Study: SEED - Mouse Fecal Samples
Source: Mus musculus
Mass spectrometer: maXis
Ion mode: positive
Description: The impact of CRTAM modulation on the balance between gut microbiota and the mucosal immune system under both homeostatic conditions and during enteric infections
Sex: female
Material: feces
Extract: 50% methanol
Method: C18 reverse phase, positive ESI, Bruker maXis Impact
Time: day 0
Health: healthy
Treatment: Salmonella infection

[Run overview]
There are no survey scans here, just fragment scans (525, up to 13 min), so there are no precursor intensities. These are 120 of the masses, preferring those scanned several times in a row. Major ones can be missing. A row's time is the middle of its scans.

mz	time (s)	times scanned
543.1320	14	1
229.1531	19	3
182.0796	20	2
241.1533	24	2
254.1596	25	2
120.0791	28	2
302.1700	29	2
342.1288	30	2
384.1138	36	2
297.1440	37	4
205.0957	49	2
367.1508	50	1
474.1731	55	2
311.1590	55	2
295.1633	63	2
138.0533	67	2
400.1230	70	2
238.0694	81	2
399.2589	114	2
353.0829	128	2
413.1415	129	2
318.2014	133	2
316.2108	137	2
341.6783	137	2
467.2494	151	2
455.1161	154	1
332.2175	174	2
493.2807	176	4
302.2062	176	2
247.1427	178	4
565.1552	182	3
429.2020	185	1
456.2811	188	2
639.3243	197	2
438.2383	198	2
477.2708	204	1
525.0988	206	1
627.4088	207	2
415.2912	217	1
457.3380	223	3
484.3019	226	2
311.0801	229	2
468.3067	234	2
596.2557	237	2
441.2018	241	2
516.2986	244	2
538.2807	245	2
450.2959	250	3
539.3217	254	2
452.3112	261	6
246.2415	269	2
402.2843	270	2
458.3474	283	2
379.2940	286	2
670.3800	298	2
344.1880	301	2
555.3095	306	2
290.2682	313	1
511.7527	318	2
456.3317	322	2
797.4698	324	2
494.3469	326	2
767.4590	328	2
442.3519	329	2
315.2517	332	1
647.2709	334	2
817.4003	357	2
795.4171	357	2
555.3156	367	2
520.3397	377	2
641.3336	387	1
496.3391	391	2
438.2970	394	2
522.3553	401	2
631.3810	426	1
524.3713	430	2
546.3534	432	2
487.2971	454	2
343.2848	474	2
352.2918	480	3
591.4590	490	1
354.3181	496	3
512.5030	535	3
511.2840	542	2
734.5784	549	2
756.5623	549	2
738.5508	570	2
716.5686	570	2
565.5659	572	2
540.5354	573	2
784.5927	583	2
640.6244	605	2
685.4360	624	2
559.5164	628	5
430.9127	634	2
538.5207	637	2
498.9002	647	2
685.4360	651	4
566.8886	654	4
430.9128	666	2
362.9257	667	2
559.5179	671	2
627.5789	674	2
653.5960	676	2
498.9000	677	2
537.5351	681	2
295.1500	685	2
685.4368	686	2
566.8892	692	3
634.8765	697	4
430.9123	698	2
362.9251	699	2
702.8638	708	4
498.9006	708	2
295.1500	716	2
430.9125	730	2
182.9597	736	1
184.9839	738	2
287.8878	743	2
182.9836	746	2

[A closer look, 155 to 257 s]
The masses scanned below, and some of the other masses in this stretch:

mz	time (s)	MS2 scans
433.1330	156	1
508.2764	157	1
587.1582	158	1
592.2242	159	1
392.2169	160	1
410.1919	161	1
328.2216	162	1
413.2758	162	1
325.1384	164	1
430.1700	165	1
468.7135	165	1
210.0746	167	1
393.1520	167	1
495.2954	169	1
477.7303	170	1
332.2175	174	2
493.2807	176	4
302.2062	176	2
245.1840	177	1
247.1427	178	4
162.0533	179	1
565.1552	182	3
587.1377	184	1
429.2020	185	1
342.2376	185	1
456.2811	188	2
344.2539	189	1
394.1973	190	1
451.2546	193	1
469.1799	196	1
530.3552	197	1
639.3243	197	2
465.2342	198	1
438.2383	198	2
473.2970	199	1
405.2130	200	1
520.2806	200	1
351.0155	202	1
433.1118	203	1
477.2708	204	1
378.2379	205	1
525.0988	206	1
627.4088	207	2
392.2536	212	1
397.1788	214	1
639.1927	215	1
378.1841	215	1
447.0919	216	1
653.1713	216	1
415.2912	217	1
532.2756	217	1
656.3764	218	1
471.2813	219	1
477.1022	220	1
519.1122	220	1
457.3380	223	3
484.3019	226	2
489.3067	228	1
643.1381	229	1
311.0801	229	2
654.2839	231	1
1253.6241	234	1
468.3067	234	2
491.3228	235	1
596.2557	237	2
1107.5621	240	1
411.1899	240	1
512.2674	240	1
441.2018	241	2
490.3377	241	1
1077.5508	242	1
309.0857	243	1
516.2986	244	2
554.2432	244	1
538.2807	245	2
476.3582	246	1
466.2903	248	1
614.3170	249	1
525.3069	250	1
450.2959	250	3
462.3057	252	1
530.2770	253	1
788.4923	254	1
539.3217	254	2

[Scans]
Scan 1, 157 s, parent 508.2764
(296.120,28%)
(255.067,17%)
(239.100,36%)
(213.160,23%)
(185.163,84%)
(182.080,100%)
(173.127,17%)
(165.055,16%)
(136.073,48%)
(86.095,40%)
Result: Ion C24H38N5O7+, likely [M+H]+ of C24H37N5O7; structure open. Class: Polypeptides.
Ranked candidates for C24H37N5O7 [M+H]+: CC(C)CC(N)C(=O)NC(C(=O)NCC(=O)NCC(=O)NC(Cc1ccc(O)cc1)C(=O)O)C(C)C (in silico) (0.08) | CCC(C)C(N)C(=O)NC(C(=O)NCC(=O)NCC(=O)NC(Cc1ccc(O)cc1)C(=O)O)C(C)C (in silico) (0.03) | not listed (0.89)
Annotated peaks: 86.095 C5H12N+ | 136.073 C8H10NO+ | 173.127 C8H17N2O2+ | 182.080 C9H12NO3+ | 185.163 C10H21N2O+ | 213.160 C16H21+ | 239.100 C11H15N2O4+ | 296.120 C13H18N3O5+

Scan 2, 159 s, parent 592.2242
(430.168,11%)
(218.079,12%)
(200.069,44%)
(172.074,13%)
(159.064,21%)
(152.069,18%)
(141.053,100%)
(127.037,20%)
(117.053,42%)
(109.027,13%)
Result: Neutral losses: C6H10O5 to 430.168. Small ions: 117.053 C5H9O3+. Formula candidates: C25H38NO15+, score 0.49.

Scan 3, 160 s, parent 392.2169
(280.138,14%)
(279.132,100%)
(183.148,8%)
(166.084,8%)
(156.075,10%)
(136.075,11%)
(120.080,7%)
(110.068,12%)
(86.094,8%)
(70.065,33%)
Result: [M+H]+ of C20H29N3O5; a weak lead is Ile-Pro-Tyr, CCC(C)C(N)C(=O)N1CCCC1C(=O)NC(Cc1ccc(O)cc1)C(=O)O or something close to it.
Ranked candidates for C20H29N3O5 [M+H]+: Ile-Pro-Tyr, CCC(C)C(N)C(=O)N1CCCC1C(=O)NC(Cc1ccc(O)cc1)C(=O)O (0.10) | Leu-Pro-Tyr, CC(C)CC(N)C(=O)N1CCCC1C(=O)NC(Cc1ccc(O)cc1)C(=O)O (0.04) | not listed (0.86)
Annotated peaks: 70.065 C4H8N+ | 86.094 C5H12N+ | 120.080 C8H10N+ | 136.075 C8H10NO+ | 156.075 C6H10N3O2+ | 166.084 C9H12NO2+ | 183.148 C10H19N2O+ | 279.132 C14H19N2O4+

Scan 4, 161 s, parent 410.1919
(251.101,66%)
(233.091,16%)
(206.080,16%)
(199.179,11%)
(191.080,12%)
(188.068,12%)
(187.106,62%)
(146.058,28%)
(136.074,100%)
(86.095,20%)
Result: Ion C19H28N3O7+, likely [M+H]+ of C19H27N3O7; structure open. Class: Polypeptides.
Ranked candidates for C19H27N3O7 [M+H]+: Asp-Tyr-Ile, CCC(C)C(NC(=O)C(Cc1ccc(O)cc1)NC(=O)C(N)CC(=O)O)C(=O)O (0.10) | Asp-Tyr-Leu, CC(C)CC(NC(=O)C(Cc1ccc(O)cc1)NC(=O)C(N)CC(=O)O)C(=O)O (0.09) | not listed (0.81)
Annotated peaks: 86.095 C5H12N+ | 136.074 C8H10NO+ | 146.058 C9H8NO+ | 187.106 C8H15N2O3+ | 188.068 C11H10NO2+ | 191.080 C10H11N2O2+ | 199.179 C11H23N2O+ | 206.080 C11H12NO3+ | 233.091 C12H13N2O3+ | 251.101 C12H15N2O4+

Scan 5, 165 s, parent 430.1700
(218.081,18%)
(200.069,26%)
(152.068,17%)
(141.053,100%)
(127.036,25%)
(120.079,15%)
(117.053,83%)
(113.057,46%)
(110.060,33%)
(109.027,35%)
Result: Comes out with scan 3, and the two masses fit one molecule, C20H29N3O5, as [M+H]+ there and [M+K]+ here. From this scan alone: Ion C19H28NO10+, likely [M+H]+ of C19H27NO10; structure open.
Annotated peaks: 109.027 C6H5O2+ | 110.060 C6H8NO+ | 117.053 C5H9O3+ | 120.079 C8H10N+ | 127.036 C6H7O3+ | 141.053 C7H9O3+ | 152.068 C8H10NO2+ | 200.069 C12H10NO2+ | 218.081 C12H12NO3+

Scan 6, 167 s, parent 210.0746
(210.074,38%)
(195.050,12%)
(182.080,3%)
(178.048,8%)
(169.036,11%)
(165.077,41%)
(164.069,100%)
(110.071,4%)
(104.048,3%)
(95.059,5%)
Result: Ion C10H12NO4+, likely [M+H]+ of C10H11NO4; structure open.
Annotated peaks: 164.069 C9H10NO2+ (CH2O2 lost) | 178.048 C9H8NO3+ (CH4O lost) | 210.074 C10H12NO4+ precursor

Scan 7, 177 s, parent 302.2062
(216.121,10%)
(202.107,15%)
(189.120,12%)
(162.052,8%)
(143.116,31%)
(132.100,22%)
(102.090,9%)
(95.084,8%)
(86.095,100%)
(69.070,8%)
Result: Ion C14H28N3O4+, likely [M+H]+ of C14H27N3O4; structure open.
Annotated peaks: 69.070 C5H9+ | 86.095 C5H12N+ | 95.084 C7H11+ | 102.090 C5H12NO+ | 132.100 C6H14NO2+ | 143.116 C7H15N2O+ | 162.052 C9H8NO2+ | 189.120 C8H17N2O3+ | 202.107 C9H16NO4+ | 216.121 C10H18NO4+ (C4H10N2 lost)

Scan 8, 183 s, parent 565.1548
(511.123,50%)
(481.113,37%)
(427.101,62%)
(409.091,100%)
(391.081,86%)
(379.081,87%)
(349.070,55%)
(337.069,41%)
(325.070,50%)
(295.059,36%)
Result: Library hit: Isoschaftoside; C26H28O14; [M+H]+; O=c1cc(-c2ccc(O)cc2)oc2c(C3OC(CO)C(O)C(O)C3O)c(O)c(C3OCC(O)C(O)C3O)c(O)c12. Regioisomers cannot be ruled out by MS2. (Flavonoids).
Annotated peaks: 295.059 C17H11O5+ | 325.070 C18H13O6+ | 337.069 C19H13O6+ | 349.070 C13H17O11+ | 379.081 C14H19O12+ | 391.081 C15H19O12+ | 409.091 C15H21O13+ | 481.113 C25H21O10+ | 511.123 C26H23O11+ (3 H2O lost)

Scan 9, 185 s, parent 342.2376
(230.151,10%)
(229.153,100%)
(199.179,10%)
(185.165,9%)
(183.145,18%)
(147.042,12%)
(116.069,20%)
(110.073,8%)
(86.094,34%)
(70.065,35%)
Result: Ion C17H32N3O4+, likely [M+H]+ of C17H31N3O4; structure open.
Ranked candidates for C17H31N3O4 [M+H]+: diprotin A, CCC(C)C(N)C(=O)N1CCCC1C(=O)NC(C(=O)O)C(C)CC (0.19) | Leu-Pro-Ile, CCC(C)C(NC(=O)C1CCCN1C(=O)C(N)CC(C)C)C(=O)O (0.05) | Ile-Pro-Leu, CCC(C)C(N)C(=O)N1CCCC1C(=O)NC(CC(C)C)C(=O)O (0.04) | not listed (0.72)
Annotated peaks: 70.065 C4H8N+ | 116.069 C5H10NO2+ | 147.042 C9H7O2+ | 199.179 C11H23N2O+ | 229.153 C11H21N2O3+ | 230.151 C15H20NO+

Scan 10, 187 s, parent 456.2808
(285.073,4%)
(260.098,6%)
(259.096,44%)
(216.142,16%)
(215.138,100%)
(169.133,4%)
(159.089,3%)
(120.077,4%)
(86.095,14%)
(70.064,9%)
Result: Ion C21H38N5O6+, likely [M+H]+ of C21H37N5O6; structure open.
Annotated peaks: 70.064 C4H8N+ | 86.095 C5H12N+ | 215.138 C10H19N2O3+

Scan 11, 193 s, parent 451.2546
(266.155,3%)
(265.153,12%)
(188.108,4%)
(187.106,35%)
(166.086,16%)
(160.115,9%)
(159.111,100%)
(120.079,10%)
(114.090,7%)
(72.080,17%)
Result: Ion C22H35N4O6+, likely [M+H]+ of C22H34N4O6; structure open. Class: Polypeptides.
Ranked candidates for C22H34N4O6 [M+H]+: CC(C)C(NC(=O)C(N)CO)C(=O)NC(C(=O)NC(Cc1ccccc1)C(=O)O)C(C)C (in silico) (0.22) | not listed (0.78)
Annotated peaks: 72.080 C4H10N+ | 114.090 C6H12NO+ | 120.079 C8H10N+ | 159.111 C7H15N2O2+ | 166.086 C9H12NO2+ | 187.106 C8H15N2O3+ | 265.153 C14H21N2O3+

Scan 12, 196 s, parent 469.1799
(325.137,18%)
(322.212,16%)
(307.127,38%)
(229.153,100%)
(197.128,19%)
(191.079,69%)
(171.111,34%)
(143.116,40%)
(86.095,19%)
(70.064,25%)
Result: Neutral losses: C6H10O5 to 307.127. Small ions: 86.095 C5H12N+, 70.064 C4H8N+. Often a marker: 86.095 (leucine or isoleucine immonium), 70.064 (proline immonium); isomers are possible.

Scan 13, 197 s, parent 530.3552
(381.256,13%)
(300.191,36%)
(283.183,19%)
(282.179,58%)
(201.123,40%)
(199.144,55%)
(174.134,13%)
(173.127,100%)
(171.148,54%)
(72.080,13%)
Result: Ion C25H48N5O7+, likely [M+H]+ of C25H47N5O7; structure open.
Ranked candidates for C25H47N5O7 [M+H]+: CC(C)CC(NC(=O)C(NC(=O)C(NC(=O)C(NC(=O)C(N)C(C)C)C(C)C)C(C)O)C(C)C)C(=O)O (in silico) (0.08) | CCC(C)C(NC(=O)C(NC(=O)C(NC(=O)C(NC(=O)C(N)C(C)C)C(C)C)C(C)O)C(C)C)C(=O)O (in silico) (0.04) | not listed (0.88)
Annotated peaks: 72.080 C4H10N+ | 171.148 C9H19N2O+ | 173.127 C8H17N2O2+ | 174.134 C6H16N5O+ | 199.144 C15H19+ | 201.123 C9H17N2O3+ | 282.179 C14H24N3O3+ | 300.191 C14H26N3O4+

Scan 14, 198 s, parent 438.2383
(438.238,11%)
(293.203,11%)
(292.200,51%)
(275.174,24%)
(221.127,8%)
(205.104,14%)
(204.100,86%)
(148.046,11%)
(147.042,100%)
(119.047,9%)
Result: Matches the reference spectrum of Dicoumaroyl Spermidine. Formula C25H31N3O4, ion [M+H]+, structure O=C(C=Cc1ccc(O)cc1)NCCCCNCCCNC(=O)C=Cc1ccc(O)cc1. Isomers are not excluded. Class: Benzenoids / Benzene and substituted derivatives.
Annotated peaks: 147.042 C9H7O2+ coumaroyl acylium | 204.100 C12H14NO2+ (piece *CCCNC(=O)C=Cc1ccc(O)cc1) | 221.127 C12H17N2O2+ (piece *NCCCNC(=O)C=Cc1ccc(O)cc1) | 275.174 C16H23N2O2+ | 438.238 C25H32N3O4+ precursor

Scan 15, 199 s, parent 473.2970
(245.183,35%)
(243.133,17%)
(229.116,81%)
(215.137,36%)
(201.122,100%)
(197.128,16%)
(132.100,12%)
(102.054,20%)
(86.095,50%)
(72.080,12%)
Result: Ion C22H41N4O7+, likely [M+H]+ of C22H40N4O7; structure open.
Annotated peaks: 72.080 C4H10N+ | 86.095 C5H12N+ | 102.054 C4H8NO2+ | 132.100 C6H14NO2+ | 197.128 C10H17N2O2+ | 201.122 C9H17N2O3+ | 215.137 C10H19N2O3+ | 229.116 C10H17N2O4+ | 243.133 C11H19N2O4+ | 245.183 C12H25N2O3+

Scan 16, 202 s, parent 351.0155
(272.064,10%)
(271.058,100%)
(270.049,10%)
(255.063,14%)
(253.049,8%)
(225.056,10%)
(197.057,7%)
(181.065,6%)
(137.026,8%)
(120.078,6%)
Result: The ion is C15H11O8S+.
Annotated peaks: 181.065 C13H9O+ | 197.057 C13H9O2+ | 253.049 C15H9O4+ (H2O4S lost) | 255.063 C15H11O4+ (O4S lost) | 271.058 C15H11O5+ (SO3 lost)

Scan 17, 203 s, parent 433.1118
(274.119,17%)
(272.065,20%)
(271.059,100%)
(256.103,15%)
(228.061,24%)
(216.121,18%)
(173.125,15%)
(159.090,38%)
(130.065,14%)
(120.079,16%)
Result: Neutral losses: C6H10O5 to 271.059. Small ions: 130.065 C9H8N+.

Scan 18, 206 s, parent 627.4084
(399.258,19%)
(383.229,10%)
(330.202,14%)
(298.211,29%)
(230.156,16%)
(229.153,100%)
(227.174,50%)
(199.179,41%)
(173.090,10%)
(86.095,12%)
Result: Ion C30H55N6O8+, likely [M+H]+ of C30H54N6O8; structure open. Class: Polypeptides.
Annotated peaks: 86.095 C5H12N+ | 173.090 C7H13N2O3+ | 199.179 C11H23N2O+ | 227.174 C12H23N2O2+ | 229.153 C11H21N2O3+ | 383.229 C18H31N4O5+ | 399.258 C19H35N4O5+

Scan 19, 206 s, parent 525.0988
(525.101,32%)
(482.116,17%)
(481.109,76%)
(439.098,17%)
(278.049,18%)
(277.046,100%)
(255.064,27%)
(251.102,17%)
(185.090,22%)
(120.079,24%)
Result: Neutral losses: C3H2O3 to 439.098.

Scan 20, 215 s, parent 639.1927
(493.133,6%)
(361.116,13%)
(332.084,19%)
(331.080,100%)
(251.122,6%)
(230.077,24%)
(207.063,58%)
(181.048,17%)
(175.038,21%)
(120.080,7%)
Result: Ion C29H35O16+, likely [M+H]+ of C29H34O16; structure open. Class: Flavonoids.
Annotated peaks: 175.038 C10H7O3+ | 181.048 C9H9O4+ | 207.063 C11H11O4+ | 331.080 C17H15O7+ | 493.133 C23H25O12+

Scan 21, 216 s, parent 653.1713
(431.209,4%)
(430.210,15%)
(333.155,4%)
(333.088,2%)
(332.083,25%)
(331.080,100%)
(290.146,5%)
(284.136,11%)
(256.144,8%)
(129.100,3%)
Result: The ion is C29H33O17+.
Annotated peaks: 331.080 C17H15O7+

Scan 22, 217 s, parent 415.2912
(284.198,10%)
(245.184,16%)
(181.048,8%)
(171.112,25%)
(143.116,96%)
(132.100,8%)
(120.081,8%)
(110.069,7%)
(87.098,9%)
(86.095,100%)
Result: Ion C20H39N4O5+, likely [M+H]+ of C20H38N4O5; structure open.
Annotated peaks: 86.095 C5H12N+ | 110.069 C5H8N3+ | 132.100 C6H14NO2+ | 143.116 C7H15N2O+ | 171.112 C8H15N2O2+ | 245.184 C12H25N2O3+ | 284.198 C19H26NO+

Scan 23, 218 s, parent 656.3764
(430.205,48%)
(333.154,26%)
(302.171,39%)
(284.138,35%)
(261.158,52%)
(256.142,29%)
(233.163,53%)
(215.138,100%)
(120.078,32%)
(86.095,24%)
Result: Small ions: 86.095 C5H12N+. Often a marker: 86.095 (leucine or isoleucine immonium); isomers are possible.

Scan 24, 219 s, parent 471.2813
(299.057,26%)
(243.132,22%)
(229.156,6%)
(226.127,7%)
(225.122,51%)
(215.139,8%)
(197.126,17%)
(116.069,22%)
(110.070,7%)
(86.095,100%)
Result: Ion C22H39N4O7+, likely [M+H]+ of C22H38N4O7; structure open.
Annotated peaks: 86.095 C5H12N+ | 110.070 C5H8N3+ | 116.069 C5H10NO2+ | 197.126 C10H17N2O2+ | 215.139 C10H19N2O3+ | 225.122 C11H17N2O3+ | 229.156 C16H21O+ | 243.132 C11H19N2O4+

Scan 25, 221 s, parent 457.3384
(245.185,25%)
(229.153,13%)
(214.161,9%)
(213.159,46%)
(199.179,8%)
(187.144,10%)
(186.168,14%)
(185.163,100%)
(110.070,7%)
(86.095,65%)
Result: Ion C23H45N4O5+, likely [M+H]+ of C23H44N4O5; structure open.
Annotated peaks: 86.095 C5H12N+ | 110.070 C5H8N3+ | 185.163 C10H21N2O+ | 187.144 C9H19N2O2+ | 199.179 C11H23N2O+ | 213.159 C11H21N2O2+ | 229.153 C11H21N2O3+

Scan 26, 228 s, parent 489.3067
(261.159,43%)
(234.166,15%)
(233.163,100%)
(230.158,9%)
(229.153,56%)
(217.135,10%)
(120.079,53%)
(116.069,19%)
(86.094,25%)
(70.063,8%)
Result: Ion C26H41N4O5+, likely [M+H]+ of C26H40N4O5; structure open. Class: Polypeptides.
Annotated peaks: 70.063 C4H8N+ | 86.094 C5H12N+ | 116.069 C5H10NO2+ | 120.079 C8H10N+ | 229.153 C11H21N2O3+ | 233.163 C14H21N2O+

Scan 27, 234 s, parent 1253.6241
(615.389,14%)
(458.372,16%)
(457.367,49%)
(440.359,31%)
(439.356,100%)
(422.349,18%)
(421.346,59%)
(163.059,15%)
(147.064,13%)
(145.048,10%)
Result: [M+H]+ of C59H96O28; a weak lead is CC1OC(OC2C(OC3C(OC4CCC5(C)C(CCC6(C)C5CC=C5C7CC(C)(C)C(O)C(OC8OCC(O)C(OC9OC(CO)C(O)C(O)C9O)C8O)C7(C)CCC56C)C4(C)CO)OC(C(=O)O)C(O)C3O)OC(CO)C(O)C2O)C(O)C(O)C1O or something close to it. Class: Prenol lipids.
Annotated peaks: 145.048 C6H9O4+ | 147.064 C6H11O4+ | 163.059 C6H11O5+ | 439.356 C30H47O2+ | 457.367 C30H49O3+

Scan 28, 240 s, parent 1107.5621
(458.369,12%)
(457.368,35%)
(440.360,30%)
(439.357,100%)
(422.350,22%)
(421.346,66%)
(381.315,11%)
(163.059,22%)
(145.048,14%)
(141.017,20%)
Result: [M+H]+ of C53H86O24; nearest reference CC1(C)CC2C3=CCC4C5(C)CCC(OC6OC(C(=O)O)C(O)C(O)C6OC6OC(CO)C(O)C(O)C6O)C(C)(CO)C5CCC4(C)C3(C)CCC2(C)C(OC2OCC(O)C(OC3OC(CO)C(O)C(O)C3O)C2O)C1O, or a close isomer. (Lipids and lipid-like molecules > Prenol lipids).
Annotated peaks: 141.017 C6H5O4+ | 145.048 C6H9O4+ | 163.059 C6H11O5+ | 381.315 C27H41O+ | 439.357 C30H47O2+

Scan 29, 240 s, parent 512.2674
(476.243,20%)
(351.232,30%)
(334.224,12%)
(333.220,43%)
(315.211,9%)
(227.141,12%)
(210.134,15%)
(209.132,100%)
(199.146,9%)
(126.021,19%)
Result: Ion C26H42NO7S+, likely [M+H]+ of C26H41NO7S; structure open. Class: Steroids and steroid derivatives.
Ranked candidates for C26H41NO7S [M+H]+: CC(CCC(=O)NCCS(=O)(=O)O)C1CCC2C3C(O)CC4=CC(=O)CCC4(C)C3CC(O)C12C (in silico) (0.11) | not listed (0.89)
Annotated peaks: 126.021 C2H8NO3S+ | 199.146 C15H19+ | 209.132 C16H17+ | 227.141 C16H19O+ | 476.243 C26H38NO5S+ (2 H2O lost)

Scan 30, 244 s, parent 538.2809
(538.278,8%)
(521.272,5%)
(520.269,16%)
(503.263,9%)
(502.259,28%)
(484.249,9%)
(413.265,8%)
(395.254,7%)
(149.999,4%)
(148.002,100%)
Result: Taurocholic acid, C26H45NO7S, [M+Na]+, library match (level 2). SMILES CC(CCC(=O)NCCS(=O)(=O)O)C1CCC2C3C(O)CC4CC(O)CCC4(C)C3CC(O)C12C Ambiguous: taurohyocholic acid (CC(CCC(=O)NCCS(=O)(=O)O)C1CCC2C3C(O)C(O)C4CC(O)CCC4(C)C3CCC12C) fits too. Belongs to Steroids and steroid derivatives.
Annotated peaks: 520.269 C26H43NNaO6S+ (H2O lost) | 538.278 C26H45NNaO7S+ precursor

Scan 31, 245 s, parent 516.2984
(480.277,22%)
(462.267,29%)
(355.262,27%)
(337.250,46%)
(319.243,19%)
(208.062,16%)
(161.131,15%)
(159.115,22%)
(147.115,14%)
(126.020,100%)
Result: Elutes with scan 30, and the two masses fit one molecule, C26H45NO7S, as [M+Na]+ there and [M+H]+ here. From this scan alone: [M+H]+ of taurohyocholic acid (C26H45NO7S); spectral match. C(=O)(CCC(C)C1CCC2C3C(O)C(O)C4CC(O)CCC4(C)C3CCC12C)NCCS(=O)(=O)O. Class: Lipids and lipid-like molecules / Steroids and steroid derivatives.
Annotated peaks: 126.020 C2H8NO3S+ | 147.115 C11H15+ | 159.115 C12H15+ | 161.131 C12H17+ | 208.062 C7H14NO4S+ (piece *C(C)CCC(=O)NCCS(=O)(=O)O) | 462.267 C26H40NO4S+ (3 H2O lost) | 480.277 C26H42NO5S+ (2 H2O lost)

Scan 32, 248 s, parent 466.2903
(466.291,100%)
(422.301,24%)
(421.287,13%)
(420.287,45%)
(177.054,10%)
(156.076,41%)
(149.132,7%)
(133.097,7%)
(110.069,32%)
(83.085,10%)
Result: Best ion formula, uncertain: C24H40N3O6+.
Annotated peaks: 83.085 C6H11+ | 110.069 C5H8N3+ | 149.132 C11H17+ | 156.076 C6H10N3O2+ | 177.054 C10H9O3+ | 422.301 C23H40N3O4+ (CO2 lost) | 466.291 C24H40N3O6+ precursor

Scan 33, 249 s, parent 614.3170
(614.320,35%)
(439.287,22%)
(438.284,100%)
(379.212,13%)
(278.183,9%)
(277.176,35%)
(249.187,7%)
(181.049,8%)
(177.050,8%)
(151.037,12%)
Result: Neutral losses: C6H8O6 to 438.284.

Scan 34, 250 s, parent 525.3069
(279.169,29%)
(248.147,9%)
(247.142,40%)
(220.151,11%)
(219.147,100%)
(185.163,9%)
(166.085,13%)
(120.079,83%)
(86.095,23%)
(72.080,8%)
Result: Ion C29H41N4O5+, likely [M+H]+ of C29H40N4O5; structure open. Class: Polypeptides.
Ranked candidates for C29H40N4O5 [M+H]+: CC(C)CC(NC(=O)C(NC(=O)C(N)Cc1ccccc1)C(C)C)C(=O)NC(Cc1ccccc1)C(=O)O (in silico) (0.18) | CCC(C)C(NC(=O)C(NC(=O)C(N)Cc1ccccc1)C(C)C)C(=O)NC(Cc1ccccc1)C(=O)O (in silico) (0.05) | not listed (0.77)
Annotated peaks: 72.080 C4H10N+ | 86.095 C5H12N+ | 120.079 C8H10N+ | 166.085 C9H12NO2+ | 185.163 C10H21N2O+ | 219.147 C13H19N2O+ | 247.142 C14H19N2O2+ | 279.169 C15H23N2O3+

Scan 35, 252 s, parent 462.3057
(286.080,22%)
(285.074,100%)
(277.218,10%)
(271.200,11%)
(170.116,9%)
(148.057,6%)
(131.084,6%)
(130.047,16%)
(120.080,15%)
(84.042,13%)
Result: Best ion formula, uncertain: C23H44NO8+. This scan alone may not settle the call. Some main peaks are unassigned, so the spectrum may be mixed.

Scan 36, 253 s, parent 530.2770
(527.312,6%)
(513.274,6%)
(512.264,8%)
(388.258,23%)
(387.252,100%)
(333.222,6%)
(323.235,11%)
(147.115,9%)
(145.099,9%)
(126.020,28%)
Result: Best ion formula, uncertain: C26H44NO8S+.
Annotated peaks: 126.020 C2H8NO3S+ | 145.099 C11H13+ | 147.115 C11H15+ | 512.264 C26H42NO7S+ (H2O lost)

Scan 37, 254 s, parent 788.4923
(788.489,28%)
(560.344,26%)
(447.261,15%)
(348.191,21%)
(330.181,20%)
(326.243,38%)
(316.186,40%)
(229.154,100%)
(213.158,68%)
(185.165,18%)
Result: Ion C40H66N7O9+, likely [M+H]+ of C40H65N7O9; structure open. Class: Polypeptides.
Annotated peaks: 185.165 C10H21N2O+ | 213.158 C11H21N2O2+ | 229.154 C11H21N2O3+ | 788.489 C40H66N7O9+ precursor

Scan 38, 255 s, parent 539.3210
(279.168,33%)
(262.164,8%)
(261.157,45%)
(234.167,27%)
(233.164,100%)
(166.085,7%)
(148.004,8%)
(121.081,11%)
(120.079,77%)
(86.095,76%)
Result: Ion C30H43N4O5+, likely [M+H]+ of C30H42N4O5; structure open. Class: Polypeptides.
Annotated peaks: 86.095 C5H12N+ | 120.079 C8H10N+ | 166.085 C9H12NO2+ | 233.164 C14H21N2O+ | 261.157 C15H21N2O2+ | 262.164 C12H24NO5+ | 279.168 C15H23N2O3+

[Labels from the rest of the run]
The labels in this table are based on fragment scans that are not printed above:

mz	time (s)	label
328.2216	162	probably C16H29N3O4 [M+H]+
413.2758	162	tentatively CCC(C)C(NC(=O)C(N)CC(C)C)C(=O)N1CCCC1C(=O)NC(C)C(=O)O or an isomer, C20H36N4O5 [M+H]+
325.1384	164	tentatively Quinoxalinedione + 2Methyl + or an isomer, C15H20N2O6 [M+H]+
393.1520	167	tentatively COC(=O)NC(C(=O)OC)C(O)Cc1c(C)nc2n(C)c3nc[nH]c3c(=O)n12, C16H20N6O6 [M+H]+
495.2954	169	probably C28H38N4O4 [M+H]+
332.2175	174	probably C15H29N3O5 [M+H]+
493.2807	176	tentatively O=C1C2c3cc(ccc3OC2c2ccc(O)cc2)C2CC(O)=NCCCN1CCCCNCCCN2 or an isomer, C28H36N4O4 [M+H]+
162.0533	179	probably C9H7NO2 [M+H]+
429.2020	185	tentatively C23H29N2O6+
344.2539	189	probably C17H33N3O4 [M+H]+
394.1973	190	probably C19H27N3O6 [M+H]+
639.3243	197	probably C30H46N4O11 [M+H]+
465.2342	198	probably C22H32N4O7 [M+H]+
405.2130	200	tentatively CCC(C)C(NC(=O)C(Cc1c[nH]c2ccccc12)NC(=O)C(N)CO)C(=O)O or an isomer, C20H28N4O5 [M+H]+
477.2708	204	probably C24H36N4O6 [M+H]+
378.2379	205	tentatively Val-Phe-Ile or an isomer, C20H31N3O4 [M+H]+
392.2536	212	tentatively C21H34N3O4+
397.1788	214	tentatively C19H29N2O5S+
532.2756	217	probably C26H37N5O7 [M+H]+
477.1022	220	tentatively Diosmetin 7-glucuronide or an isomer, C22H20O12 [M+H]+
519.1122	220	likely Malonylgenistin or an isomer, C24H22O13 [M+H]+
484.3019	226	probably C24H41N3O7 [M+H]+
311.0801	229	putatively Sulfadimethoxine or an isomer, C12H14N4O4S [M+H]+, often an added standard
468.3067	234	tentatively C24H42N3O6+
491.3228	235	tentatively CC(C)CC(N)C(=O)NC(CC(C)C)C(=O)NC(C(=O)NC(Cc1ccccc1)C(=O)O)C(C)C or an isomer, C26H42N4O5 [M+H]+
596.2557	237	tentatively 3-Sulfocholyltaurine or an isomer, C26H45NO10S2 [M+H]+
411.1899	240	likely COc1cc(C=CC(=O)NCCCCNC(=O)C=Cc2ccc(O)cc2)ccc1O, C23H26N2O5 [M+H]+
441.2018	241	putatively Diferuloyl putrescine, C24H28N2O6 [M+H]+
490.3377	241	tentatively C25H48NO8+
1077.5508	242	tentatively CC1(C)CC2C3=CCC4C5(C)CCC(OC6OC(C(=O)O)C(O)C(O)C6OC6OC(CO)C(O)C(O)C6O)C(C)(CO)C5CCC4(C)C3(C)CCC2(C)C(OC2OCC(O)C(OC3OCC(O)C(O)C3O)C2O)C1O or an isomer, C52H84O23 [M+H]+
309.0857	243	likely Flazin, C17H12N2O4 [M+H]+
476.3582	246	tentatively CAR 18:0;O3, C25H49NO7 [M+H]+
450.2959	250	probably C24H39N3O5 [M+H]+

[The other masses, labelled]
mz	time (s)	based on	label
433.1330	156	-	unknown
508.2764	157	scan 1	probably C24H37N5O7 [M+H]+
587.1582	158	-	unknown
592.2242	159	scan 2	unknown
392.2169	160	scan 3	tentatively Ile-Pro-Tyr or an isomer, C20H29N3O5 [M+H]+
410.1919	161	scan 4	probably C19H27N3O7 [M+H]+
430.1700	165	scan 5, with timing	probably C19H27NO10 [M+H]+, though it may just be [M+K]+ of the molecule that gives 392.2169 (tentatively Ile-Pro-Tyr or an isomer)
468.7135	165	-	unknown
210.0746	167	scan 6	probably C10H11NO4 [M+H]+
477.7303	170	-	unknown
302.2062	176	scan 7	probably C14H27N3O4 [M+H]+
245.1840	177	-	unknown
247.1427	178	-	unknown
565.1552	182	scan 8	putatively Isoschaftoside, C26H28O14 [M+H]+
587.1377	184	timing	probably [M+Na]+ of the molecule that gives 565.1552 (putatively Isoschaftoside)
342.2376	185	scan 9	probably C17H31N3O4 [M+H]+
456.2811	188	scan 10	probably C21H37N5O6 [M+H]+
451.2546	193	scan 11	probably C22H34N4O6 [M+H]+
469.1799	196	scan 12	unknown
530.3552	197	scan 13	probably C25H47N5O7 [M+H]+
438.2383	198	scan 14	putatively Dicoumaroyl Spermidine, C25H31N3O4 [M+H]+
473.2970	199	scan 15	probably C22H40N4O7 [M+H]+
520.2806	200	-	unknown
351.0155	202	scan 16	C15H11O8S+
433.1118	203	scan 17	unknown
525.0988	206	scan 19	unknown
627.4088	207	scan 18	probably C30H54N6O8 [M+H]+
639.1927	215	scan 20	probably C29H34O16 [M+H]+
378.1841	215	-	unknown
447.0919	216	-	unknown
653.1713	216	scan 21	C29H33O17+
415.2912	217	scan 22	probably C20H38N4O5 [M+H]+
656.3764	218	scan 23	unknown
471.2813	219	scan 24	probably C22H38N4O7 [M+H]+
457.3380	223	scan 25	probably C23H44N4O5 [M+H]+
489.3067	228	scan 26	probably C26H40N4O5 [M+H]+
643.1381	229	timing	probably [2M+Na]+ of the molecule that gives 311.0801 (putatively Sulfadimethoxine or an isomer), often an added standard
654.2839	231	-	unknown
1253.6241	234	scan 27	tentatively CC1OC(OC2C(OC3C(OC4CCC5(C)C(CCC6(C)C5CC=C5C7CC(C)(C)C(O)C(OC8OCC(O)C(OC9OC(CO)C(O)C(O)C9O)C8O)C7(C)CCC56C)C4(C)CO)OC(C(=O)O)C(O)C3O)OC(CO)C(O)C2O)C(O)C(O)C1O or an isomer, C59H96O28 [M+H]+
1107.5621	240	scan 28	tentatively CC1(C)CC2C3=CCC4C5(C)CCC(OC6OC(C(=O)O)C(O)C(O)C6OC6OC(CO)C(O)C(O)C6O)C(C)(CO)C5CCC4(C)C3(C)CCC2(C)C(OC2OCC(O)C(OC3OC(CO)C(O)C(O)C3O)C2O)C1O or an isomer, C53H86O24 [M+H]+
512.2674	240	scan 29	probably C26H41NO7S [M+H]+
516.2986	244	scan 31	putatively taurohyocholic acid, C26H45NO7S [M+H]+
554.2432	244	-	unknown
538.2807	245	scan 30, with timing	putatively Taurocholic acid or an isomer, C26H45NO7S [M+Na]+, though it may just be [M+Na]+ of the molecule that gives 516.2986 (putatively taurohyocholic acid)
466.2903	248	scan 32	tentatively C24H40N3O6+
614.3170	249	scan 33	unknown
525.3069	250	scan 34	probably C29H40N4O5 [M+H]+
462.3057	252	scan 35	tentatively C23H44NO8+ (the spectrum may be mixed)
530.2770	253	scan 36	tentatively C26H44NO8S+
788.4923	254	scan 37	probably C40H65N7O9 [M+H]+
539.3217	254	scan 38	probably C30H42N4O5 [M+H]+

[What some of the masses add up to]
- At 182 s, 2 masses probably come from one molecule, putatively Isoschaftoside (C26H28O14): 565.1552 [M+H]+ and 587.1377 [M+Na]+.
- At 229 s, 2 masses probably come from one molecule, putatively Sulfadimethoxine or an isomer (C12H14N4O4S), often an added standard: 311.0801 [M+H]+ and 643.1381 [2M+Na]+.